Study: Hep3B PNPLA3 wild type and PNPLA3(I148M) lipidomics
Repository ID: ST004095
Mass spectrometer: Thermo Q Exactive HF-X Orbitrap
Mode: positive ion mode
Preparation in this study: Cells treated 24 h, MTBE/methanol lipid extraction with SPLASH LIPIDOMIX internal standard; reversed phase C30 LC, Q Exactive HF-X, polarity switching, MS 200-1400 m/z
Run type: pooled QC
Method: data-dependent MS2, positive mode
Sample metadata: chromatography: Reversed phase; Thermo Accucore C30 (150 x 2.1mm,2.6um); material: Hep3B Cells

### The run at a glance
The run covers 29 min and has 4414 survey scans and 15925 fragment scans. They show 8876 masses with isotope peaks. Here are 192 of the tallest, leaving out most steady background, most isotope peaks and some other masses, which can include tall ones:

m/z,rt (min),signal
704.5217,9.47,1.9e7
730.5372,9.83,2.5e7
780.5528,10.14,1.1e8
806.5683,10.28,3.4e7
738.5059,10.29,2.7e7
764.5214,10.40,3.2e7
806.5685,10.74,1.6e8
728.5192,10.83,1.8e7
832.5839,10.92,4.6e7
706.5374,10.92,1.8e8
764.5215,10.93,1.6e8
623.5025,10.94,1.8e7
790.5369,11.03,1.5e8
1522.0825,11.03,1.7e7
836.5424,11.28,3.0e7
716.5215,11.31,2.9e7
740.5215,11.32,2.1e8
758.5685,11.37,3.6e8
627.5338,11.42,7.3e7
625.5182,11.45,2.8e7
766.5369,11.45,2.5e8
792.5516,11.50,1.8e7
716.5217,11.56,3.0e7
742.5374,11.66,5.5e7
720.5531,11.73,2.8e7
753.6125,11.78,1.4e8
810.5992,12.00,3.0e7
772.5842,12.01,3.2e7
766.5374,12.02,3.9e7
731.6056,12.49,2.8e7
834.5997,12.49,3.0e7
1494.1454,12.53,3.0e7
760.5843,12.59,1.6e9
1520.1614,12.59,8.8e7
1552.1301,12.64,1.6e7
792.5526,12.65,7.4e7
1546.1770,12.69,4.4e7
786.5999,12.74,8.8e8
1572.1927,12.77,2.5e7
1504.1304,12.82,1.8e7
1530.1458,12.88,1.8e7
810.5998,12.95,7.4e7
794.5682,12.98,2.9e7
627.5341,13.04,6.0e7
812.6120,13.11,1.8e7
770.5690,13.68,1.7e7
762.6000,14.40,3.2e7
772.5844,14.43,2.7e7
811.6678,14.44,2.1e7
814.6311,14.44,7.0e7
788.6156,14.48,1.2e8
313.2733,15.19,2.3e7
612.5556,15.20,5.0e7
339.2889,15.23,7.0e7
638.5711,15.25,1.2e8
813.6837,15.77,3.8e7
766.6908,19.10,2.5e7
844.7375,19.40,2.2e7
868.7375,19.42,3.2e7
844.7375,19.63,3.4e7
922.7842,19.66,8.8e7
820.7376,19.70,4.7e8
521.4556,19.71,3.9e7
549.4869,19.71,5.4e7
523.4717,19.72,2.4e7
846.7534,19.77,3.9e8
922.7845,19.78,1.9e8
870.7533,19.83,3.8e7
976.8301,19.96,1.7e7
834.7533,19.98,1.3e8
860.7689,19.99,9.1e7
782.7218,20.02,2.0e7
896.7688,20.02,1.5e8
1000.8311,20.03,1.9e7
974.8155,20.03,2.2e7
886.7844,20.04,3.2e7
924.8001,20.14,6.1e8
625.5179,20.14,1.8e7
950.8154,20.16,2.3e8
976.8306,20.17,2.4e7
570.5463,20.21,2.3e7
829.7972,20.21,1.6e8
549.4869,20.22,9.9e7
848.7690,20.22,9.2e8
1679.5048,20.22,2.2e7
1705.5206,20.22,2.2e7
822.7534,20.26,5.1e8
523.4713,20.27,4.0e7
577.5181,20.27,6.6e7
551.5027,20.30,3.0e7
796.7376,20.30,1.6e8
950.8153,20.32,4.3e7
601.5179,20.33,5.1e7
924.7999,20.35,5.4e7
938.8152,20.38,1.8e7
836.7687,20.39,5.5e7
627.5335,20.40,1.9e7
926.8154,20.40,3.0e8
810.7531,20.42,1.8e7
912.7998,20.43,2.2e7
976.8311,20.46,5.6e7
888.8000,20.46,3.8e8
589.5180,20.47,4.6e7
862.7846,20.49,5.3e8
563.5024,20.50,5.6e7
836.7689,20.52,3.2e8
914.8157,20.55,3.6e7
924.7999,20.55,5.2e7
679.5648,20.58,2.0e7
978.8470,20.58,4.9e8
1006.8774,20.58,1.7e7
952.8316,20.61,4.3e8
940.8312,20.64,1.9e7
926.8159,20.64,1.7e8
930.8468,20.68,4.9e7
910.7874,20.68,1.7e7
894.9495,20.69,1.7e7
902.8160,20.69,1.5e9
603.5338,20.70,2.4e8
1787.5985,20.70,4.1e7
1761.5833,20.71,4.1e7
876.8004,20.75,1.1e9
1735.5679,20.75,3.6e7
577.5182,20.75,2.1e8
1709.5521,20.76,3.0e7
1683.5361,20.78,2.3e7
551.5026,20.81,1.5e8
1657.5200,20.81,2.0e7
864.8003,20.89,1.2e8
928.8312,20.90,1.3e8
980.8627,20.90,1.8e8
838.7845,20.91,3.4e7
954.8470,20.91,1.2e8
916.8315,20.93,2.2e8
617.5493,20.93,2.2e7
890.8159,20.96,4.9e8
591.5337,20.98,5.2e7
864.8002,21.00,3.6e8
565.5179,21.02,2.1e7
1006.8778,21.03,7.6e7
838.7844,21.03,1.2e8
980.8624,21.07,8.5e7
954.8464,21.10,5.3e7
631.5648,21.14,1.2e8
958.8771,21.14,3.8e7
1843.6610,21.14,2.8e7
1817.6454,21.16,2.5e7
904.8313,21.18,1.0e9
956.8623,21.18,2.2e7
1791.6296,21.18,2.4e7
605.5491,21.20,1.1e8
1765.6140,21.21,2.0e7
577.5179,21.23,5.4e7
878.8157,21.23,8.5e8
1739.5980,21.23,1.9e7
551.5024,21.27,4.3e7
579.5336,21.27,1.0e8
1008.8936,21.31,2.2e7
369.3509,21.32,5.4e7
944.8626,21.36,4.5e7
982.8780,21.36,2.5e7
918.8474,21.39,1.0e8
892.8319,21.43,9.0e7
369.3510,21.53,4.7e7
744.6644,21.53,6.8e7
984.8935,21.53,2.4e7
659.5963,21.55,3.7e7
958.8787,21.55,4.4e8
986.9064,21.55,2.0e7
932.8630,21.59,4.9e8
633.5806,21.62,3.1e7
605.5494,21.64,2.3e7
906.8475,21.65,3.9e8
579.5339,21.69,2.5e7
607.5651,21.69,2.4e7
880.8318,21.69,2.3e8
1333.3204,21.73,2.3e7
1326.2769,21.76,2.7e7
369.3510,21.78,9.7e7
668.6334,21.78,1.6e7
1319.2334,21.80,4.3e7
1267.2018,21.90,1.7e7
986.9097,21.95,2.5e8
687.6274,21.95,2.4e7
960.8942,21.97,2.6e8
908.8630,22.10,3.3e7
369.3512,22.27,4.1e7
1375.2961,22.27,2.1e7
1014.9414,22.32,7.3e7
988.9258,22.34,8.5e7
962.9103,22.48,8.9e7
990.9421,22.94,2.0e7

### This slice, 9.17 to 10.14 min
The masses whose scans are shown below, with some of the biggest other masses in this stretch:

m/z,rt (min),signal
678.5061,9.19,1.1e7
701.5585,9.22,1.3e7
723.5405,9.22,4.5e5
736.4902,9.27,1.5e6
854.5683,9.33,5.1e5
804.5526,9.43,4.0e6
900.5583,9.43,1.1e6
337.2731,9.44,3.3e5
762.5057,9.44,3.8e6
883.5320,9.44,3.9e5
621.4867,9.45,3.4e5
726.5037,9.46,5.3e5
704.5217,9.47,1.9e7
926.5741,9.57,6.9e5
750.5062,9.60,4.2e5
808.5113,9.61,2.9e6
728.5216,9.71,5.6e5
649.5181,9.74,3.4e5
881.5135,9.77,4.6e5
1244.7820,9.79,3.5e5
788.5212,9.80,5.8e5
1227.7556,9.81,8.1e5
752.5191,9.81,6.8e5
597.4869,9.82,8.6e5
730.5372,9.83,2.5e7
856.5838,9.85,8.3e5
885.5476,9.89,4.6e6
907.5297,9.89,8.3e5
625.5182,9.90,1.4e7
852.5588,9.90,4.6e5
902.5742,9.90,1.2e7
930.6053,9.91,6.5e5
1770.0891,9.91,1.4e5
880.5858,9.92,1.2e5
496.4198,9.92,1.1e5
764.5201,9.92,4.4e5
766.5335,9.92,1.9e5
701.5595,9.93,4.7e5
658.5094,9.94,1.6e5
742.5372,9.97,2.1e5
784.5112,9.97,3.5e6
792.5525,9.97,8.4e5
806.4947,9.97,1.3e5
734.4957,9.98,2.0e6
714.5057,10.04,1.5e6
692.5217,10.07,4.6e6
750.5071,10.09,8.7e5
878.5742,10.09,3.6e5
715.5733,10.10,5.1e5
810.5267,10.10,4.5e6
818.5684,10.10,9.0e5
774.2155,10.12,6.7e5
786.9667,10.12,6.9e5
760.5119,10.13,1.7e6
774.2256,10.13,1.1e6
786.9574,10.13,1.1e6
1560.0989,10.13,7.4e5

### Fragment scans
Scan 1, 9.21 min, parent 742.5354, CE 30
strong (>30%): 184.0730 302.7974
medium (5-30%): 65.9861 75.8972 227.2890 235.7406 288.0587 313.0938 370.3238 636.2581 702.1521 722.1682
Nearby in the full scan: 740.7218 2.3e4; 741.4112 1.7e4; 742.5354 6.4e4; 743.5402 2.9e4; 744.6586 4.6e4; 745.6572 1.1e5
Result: Best ion formula, uncertain: C41H77NO8P+. This scan alone may not settle the call.

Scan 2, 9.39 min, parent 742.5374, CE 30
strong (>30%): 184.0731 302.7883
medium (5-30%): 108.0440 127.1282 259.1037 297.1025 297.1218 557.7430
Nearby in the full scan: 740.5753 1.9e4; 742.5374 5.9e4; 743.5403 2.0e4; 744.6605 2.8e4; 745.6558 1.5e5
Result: Best ion formula, uncertain: C41H77NO8P+.
Peaks: m/z 108.0440 C6H6NO+ | m/z 184.0731 C5H15NO4P+

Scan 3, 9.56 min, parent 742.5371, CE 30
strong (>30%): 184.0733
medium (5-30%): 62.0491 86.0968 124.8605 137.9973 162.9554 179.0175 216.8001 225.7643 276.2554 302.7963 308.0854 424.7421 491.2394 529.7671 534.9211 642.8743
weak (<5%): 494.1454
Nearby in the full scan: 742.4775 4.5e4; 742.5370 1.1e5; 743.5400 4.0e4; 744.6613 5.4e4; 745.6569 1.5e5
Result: Best ion formula, uncertain: C41H77NO8P+. Likely class: Glycerophospholipids.
Peaks: m/z 86.0968 C5H12N+ | m/z 184.0733 C5H15NO4P+

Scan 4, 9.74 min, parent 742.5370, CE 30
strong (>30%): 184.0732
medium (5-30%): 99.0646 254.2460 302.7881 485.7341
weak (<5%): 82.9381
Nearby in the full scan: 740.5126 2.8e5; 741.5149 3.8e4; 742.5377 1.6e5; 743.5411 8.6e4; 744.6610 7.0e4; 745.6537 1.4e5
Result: Best ion formula, uncertain: C41H77NO8P+.
Peaks: m/z 184.0732 C5H15NO4P+

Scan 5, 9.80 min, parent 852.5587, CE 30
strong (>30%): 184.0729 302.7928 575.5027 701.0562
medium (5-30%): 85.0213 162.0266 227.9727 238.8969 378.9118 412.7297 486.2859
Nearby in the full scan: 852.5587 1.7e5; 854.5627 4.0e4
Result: Best ion formula, uncertain: C43H83NO13P+. Some main peaks are unassigned, so the spectrum may be mixed.

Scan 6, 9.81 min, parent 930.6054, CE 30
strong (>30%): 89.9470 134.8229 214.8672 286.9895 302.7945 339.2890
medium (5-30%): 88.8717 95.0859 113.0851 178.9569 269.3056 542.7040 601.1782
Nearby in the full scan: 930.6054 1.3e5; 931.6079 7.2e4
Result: Best ion formula, uncertain: C49H89NO13P+. Some main peaks are unassigned, so the spectrum may be mixed.

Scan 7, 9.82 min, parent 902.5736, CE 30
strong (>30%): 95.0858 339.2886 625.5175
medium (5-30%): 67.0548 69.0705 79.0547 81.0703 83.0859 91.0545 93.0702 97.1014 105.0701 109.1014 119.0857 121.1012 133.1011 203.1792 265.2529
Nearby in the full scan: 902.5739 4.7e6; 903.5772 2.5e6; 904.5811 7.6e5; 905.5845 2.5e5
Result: PI 38:5, C47H81O13P, [M+NH4]+; phosphatidylinositol by its class-specific fragments.
Peaks: m/z 67.0548 C5H7+ | m/z 69.0705 C5H9+ | m/z 79.0547 C6H7+ | m/z 81.0703 C6H9+ | m/z 83.0859 C6H11+ | m/z 91.0545 C7H7+ | m/z 93.0702 C7H9+ | m/z 95.0858 C7H11+ | m/z 97.1014 C7H13+ | m/z 105.0701 C8H9+ | m/z 109.1014 C8H13+ | m/z 119.0857 C9H11+ | m/z 121.1012 C9H13+ | m/z 133.1011 C10H13+ | m/z 203.1792 C15H23+ | m/z 265.2529 C18H33O+ | m/z 625.5175 C34H74O7P+

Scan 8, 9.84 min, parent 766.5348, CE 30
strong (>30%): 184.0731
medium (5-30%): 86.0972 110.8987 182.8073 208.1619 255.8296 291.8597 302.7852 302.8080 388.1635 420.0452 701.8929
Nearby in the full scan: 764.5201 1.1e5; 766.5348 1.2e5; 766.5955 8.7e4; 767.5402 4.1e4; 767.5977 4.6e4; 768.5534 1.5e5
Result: Formula only (level 4): ion C43H77NO8P+; adduct uncertain.
Peaks: m/z 86.0972 C5H12N+ | m/z 184.0731 C5H15NO4P+

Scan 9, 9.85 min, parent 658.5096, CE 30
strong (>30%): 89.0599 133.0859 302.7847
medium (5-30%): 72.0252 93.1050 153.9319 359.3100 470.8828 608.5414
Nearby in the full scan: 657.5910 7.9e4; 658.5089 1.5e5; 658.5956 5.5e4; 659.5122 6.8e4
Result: Best ion formula, uncertain: C33H72NO11+. Some main peaks are unassigned, so the spectrum may be mixed.

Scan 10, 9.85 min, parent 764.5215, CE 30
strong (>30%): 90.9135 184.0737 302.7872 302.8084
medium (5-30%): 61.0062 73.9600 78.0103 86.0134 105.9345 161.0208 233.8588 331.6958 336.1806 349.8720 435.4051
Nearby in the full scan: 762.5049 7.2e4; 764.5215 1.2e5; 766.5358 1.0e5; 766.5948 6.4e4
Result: Best ion formula, uncertain: C43H75NO8P+. Some main peaks are unassigned, so the spectrum may be mixed.

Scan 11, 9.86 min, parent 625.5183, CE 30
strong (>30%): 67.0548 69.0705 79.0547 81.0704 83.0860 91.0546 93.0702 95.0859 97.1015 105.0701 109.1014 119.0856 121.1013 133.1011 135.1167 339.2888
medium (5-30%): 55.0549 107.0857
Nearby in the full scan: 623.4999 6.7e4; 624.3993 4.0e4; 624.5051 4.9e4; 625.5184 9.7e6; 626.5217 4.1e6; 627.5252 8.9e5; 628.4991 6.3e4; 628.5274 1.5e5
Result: Elutes with scan 7, whose fragments include this mass, so it may be a piece broken off in the ion source. From this scan alone: The ion is C41H69O4+. Likely class: Glycerolipids.
Peaks: m/z 55.0549 C4H7+ | m/z 67.0548 C5H7+ | m/z 69.0705 C5H9+ | m/z 79.0547 C6H7+ | m/z 81.0704 C6H9+ | m/z 83.0860 C6H11+ | m/z 91.0546 C7H7+ | m/z 93.0702 C7H9+ | m/z 95.0859 C7H11+ | m/z 97.1015 C7H13+ | m/z 105.0701 C8H9+ | m/z 107.0857 C8H11+ | m/z 109.1014 C8H13+ | m/z 119.0856 C9H11+ | m/z 121.1013 C9H13+ | m/z 133.1011 C10H13+ | m/z 135.1167 C10H15+

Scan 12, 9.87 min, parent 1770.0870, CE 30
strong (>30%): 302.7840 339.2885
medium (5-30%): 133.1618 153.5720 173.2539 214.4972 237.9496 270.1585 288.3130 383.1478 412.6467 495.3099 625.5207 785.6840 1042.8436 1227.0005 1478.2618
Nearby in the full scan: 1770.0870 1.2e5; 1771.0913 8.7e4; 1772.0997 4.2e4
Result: Elutes with scan 7, and together they fit one molecule, C47H81O13P, as [M+NH4]+ there and [2M+H]+ here. So this ion is probably C94H163O26P2+.

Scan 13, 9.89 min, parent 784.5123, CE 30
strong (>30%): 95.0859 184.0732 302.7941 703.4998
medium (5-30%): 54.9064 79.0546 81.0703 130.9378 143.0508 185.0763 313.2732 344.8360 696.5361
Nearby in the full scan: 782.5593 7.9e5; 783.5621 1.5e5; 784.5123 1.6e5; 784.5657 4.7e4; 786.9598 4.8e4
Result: The ion is C42H75NO10P+. This scan alone may not settle the call.

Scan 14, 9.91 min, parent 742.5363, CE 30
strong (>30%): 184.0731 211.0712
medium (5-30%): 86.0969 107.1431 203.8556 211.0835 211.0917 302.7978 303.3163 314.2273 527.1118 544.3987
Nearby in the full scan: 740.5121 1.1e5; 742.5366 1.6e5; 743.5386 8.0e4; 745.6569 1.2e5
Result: Best ion formula, uncertain: C41H77NO8P+.
Peaks: m/z 86.0969 C5H12N+ | m/z 184.0731 C5H15NO4P+ | m/z 211.0835 C10H13NO4+• | m/z 544.3987 C26H59NO8P+ (loss of C15H18)

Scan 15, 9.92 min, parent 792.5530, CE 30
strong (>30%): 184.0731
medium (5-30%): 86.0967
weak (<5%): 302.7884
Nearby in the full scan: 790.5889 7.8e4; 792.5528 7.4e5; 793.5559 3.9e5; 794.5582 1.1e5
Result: The ion is C45H79NO8P+. Likely class: Glycerophospholipids.
Peaks: m/z 86.0967 C5H12N+ | m/z 184.0731 C5H15NO4P+

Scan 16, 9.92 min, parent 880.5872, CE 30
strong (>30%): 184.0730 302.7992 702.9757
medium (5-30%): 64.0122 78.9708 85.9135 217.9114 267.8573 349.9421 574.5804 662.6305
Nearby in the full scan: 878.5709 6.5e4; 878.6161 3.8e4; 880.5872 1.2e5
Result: Level 3: PC 44:11 | C52H82NO8P | [M+H]+.
Peaks: m/z 184.0730 C5H15NO4P+

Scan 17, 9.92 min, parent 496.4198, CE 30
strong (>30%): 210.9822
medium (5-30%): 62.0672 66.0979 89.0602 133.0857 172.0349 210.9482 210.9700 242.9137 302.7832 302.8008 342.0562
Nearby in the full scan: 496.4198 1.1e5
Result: Unassigned.

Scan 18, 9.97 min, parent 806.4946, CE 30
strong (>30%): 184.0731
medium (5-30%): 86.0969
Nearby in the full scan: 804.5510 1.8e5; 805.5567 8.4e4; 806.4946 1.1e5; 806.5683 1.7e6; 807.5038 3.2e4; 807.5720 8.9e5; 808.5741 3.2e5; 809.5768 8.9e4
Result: Tentatively the lipid PS 38:7 (C44H72NO10P, [M+H]+). The spectrum may be mixed.
Peaks: m/z 86.0969 C5H12N+ | m/z 184.0731 C5H15NO4P+

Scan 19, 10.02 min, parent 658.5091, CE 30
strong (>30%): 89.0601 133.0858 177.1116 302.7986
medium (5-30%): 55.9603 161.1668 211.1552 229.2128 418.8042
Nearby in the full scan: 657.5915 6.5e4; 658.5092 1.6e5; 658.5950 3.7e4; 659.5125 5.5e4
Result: Best ion formula, uncertain: C33H72NO11+.
Peaks: m/z 89.0601 C4H9O2+ | m/z 133.0858 C6H13O3+ | m/z 177.1116 C8H17O4+
Candidates for C33H68O11 [M+NH4]+, with the chance of each: C13-Alcohol-10-ethoxylate, CCCCCCCCCCCCCOCCOCCOCCOCCOCCOCCOCCOCCOCCOCCO 0.22 | other 0.78

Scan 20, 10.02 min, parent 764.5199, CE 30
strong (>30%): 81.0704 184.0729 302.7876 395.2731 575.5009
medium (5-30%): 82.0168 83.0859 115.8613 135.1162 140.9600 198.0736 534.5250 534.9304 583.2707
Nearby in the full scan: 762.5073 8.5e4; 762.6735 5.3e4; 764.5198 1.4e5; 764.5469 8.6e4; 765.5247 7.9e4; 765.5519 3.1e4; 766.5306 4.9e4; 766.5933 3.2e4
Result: Best ion formula, uncertain: C43H75NO8P+. This scan alone may not settle the call.

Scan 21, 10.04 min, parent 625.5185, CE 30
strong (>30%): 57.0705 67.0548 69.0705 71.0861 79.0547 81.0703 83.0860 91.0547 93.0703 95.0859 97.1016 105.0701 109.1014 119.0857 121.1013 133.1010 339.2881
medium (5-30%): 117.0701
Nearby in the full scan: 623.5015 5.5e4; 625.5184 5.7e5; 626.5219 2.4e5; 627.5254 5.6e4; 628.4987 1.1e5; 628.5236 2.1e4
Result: This mass peaks at the same time as that of scan 7, which has this ion among its fragments, so it may be a piece broken off in the ion source. From this scan alone: The ion is C41H69O4+. This scan alone may not settle the call.
Peaks: m/z 57.0705 C4H9+ | m/z 67.0548 C5H7+ | m/z 69.0705 C5H9+ | m/z 71.0861 C5H11+ | m/z 79.0547 C6H7+ | m/z 81.0703 C6H9+ | m/z 83.0860 C6H11+ | m/z 91.0547 C7H7+ | m/z 93.0703 C7H9+ | m/z 95.0859 C7H11+ | m/z 97.1016 C7H13+ | m/z 105.0701 C8H9+ | m/z 109.1014 C8H13+ | m/z 117.0701 C9H9+ | m/z 119.0857 C9H11+ | m/z 121.1013 C9H13+ | m/z 133.1010 C10H13+

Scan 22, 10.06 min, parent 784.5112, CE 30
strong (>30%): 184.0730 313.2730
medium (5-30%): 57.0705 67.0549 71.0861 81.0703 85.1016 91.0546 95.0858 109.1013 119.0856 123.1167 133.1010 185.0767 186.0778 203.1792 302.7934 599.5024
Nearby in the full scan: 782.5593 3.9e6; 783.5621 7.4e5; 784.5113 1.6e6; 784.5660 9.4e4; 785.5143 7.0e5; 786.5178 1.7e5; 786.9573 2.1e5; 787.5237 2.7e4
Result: The ion is C42H75NO10P+. Likely class: Glycerophospholipids.
Peaks: m/z 57.0705 C4H9+ | m/z 67.0549 C5H7+ | m/z 71.0861 C5H11+ | m/z 81.0703 C6H9+ | m/z 85.1016 C6H13+ | m/z 91.0546 C7H7+ | m/z 95.0858 C7H11+ | m/z 109.1013 C8H13+ | m/z 119.0856 C9H11+ | m/z 123.1167 C9H15+ | m/z 133.1010 C10H13+ | m/z 184.0730 C5H15NO4P+ | m/z 203.1792 C15H23+

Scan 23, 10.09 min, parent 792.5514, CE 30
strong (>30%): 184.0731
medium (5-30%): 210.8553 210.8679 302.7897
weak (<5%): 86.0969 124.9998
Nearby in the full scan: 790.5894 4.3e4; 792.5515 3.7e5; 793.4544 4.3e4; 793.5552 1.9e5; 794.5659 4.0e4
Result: The ion is best explained as C45H79NO8P+.
Peaks: m/z 86.0969 C5H12N+ | m/z 124.9998 C2H6O4P+ | m/z 184.0731 C5H15NO4P+

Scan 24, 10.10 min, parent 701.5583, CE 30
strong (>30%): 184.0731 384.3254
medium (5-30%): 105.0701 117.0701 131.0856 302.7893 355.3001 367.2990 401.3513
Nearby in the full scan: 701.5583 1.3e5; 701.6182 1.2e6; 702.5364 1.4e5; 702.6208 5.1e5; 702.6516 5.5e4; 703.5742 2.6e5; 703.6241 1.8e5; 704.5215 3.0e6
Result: Candidate ion formulas, none certain: C39H78N2O6P+, score 0.56. If right, neutral C39H77N2O6P, [M+H]+. Assuming C39H78N2O6P+: peaks explained: 367.2990 C19H44O4P+, 355.3001 C25H39O+, 184.0731 C5H15NO4P+, 131.0856 C10H11+, 117.0701 C9H9+, 105.0701 C8H9+. The spectrum may be mixed.

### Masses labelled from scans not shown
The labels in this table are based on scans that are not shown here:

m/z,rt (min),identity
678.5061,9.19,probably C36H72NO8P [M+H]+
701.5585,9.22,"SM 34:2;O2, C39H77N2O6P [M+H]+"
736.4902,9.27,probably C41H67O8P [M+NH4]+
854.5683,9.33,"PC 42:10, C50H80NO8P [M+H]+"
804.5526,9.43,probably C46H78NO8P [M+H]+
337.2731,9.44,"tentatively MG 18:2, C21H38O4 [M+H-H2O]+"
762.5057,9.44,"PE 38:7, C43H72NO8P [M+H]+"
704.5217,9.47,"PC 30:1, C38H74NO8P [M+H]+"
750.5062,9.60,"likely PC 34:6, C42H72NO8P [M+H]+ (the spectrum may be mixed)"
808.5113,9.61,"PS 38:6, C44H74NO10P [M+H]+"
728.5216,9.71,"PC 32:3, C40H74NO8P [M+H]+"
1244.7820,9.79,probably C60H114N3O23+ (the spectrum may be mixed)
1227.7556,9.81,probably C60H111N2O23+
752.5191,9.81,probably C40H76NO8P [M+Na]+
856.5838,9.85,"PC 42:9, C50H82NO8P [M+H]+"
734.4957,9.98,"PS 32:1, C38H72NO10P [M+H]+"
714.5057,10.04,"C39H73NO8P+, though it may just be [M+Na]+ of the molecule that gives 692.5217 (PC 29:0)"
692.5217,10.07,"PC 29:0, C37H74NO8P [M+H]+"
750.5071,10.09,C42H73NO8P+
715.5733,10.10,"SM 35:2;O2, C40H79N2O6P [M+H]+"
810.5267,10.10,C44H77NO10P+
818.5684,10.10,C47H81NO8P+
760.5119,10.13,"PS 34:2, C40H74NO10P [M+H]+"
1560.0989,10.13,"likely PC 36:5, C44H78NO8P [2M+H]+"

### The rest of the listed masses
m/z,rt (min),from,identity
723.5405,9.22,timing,probably [M+Na]+ of the molecule that gives 701.5585 (SM 34:2;O2)
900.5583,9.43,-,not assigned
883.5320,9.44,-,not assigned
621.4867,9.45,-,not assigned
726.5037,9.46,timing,probably [M+Na]+ of the molecule that gives 704.5217 (PC 30:1)
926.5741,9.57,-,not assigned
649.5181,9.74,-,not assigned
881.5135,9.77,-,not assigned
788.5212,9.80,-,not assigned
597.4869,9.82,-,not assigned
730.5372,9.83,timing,probably [M+H]+ of the molecule that gives 752.5191 (C40H76NO8P)
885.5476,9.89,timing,probably [M+H]+ of the molecule that gives 902.5742 (PI 38:5)
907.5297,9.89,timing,probably [M+Na]+ of the molecule that gives 902.5742 (PI 38:5)
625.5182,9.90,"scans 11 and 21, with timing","C41H69O4+, probably an in-source fragment of the molecule that gives 902.5742 (PI 38:5)"
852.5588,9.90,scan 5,tentatively C43H83NO13P+ (the spectrum may be mixed)
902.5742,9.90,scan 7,"PI 38:5, C47H81O13P [M+NH4]+"
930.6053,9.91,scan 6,tentatively C49H89NO13P+ (the spectrum may be mixed)
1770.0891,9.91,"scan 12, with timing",probably [2M+H]+ of the molecule that gives 902.5742 (PI 38:5)
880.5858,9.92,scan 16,"PC 44:11, C52H82NO8P [M+H]+"
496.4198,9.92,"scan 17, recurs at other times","not assigned (perhaps background, or a peak's tail)"
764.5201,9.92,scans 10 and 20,tentatively C43H75NO8P+ (the spectrum may be mixed)
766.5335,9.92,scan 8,C43H77NO8P+
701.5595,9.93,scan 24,not assigned
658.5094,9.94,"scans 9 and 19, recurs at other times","tentatively C33H72NO11+ (the spectrum may be mixed) (perhaps background, or a peak's tail)"
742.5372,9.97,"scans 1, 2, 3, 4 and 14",tentatively C41H77NO8P+
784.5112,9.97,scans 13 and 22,probably C42H75NO10P+
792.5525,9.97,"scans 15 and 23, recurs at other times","C45H79NO8P+ (perhaps background, or a peak's tail)"
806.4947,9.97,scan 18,"tentatively PS 38:7, C44H72NO10P [M+H]+ (the spectrum may be mixed)"
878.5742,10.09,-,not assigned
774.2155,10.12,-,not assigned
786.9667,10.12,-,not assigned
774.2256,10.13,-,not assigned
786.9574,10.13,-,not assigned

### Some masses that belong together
- At 9.22 min, 2 masses probably come from one molecule, SM 34:2;O2 (C39H77N2O6P): 701.5585 [M+H]+ and 723.5405 [M+Na]+.
- At 9.47 min, 2 masses probably come from one molecule, PC 30:1 (C38H74NO8P): 704.5217 [M+H]+ and 726.5037 [M+Na]+.
- At 9.81 min, 2 masses probably come from one molecule, C40H76NO8P: 752.5191 [M+Na]+ and 730.5372 [M+H]+.
- At 9.90 min, 5 masses probably come from one molecule, PI 38:5 (C47H81O13P): 902.5742 [M+NH4]+, 885.5476 [M+H]+, 907.5297 [M+Na]+, 1770.0891 [2M+H]+ and 625.5182 fragment.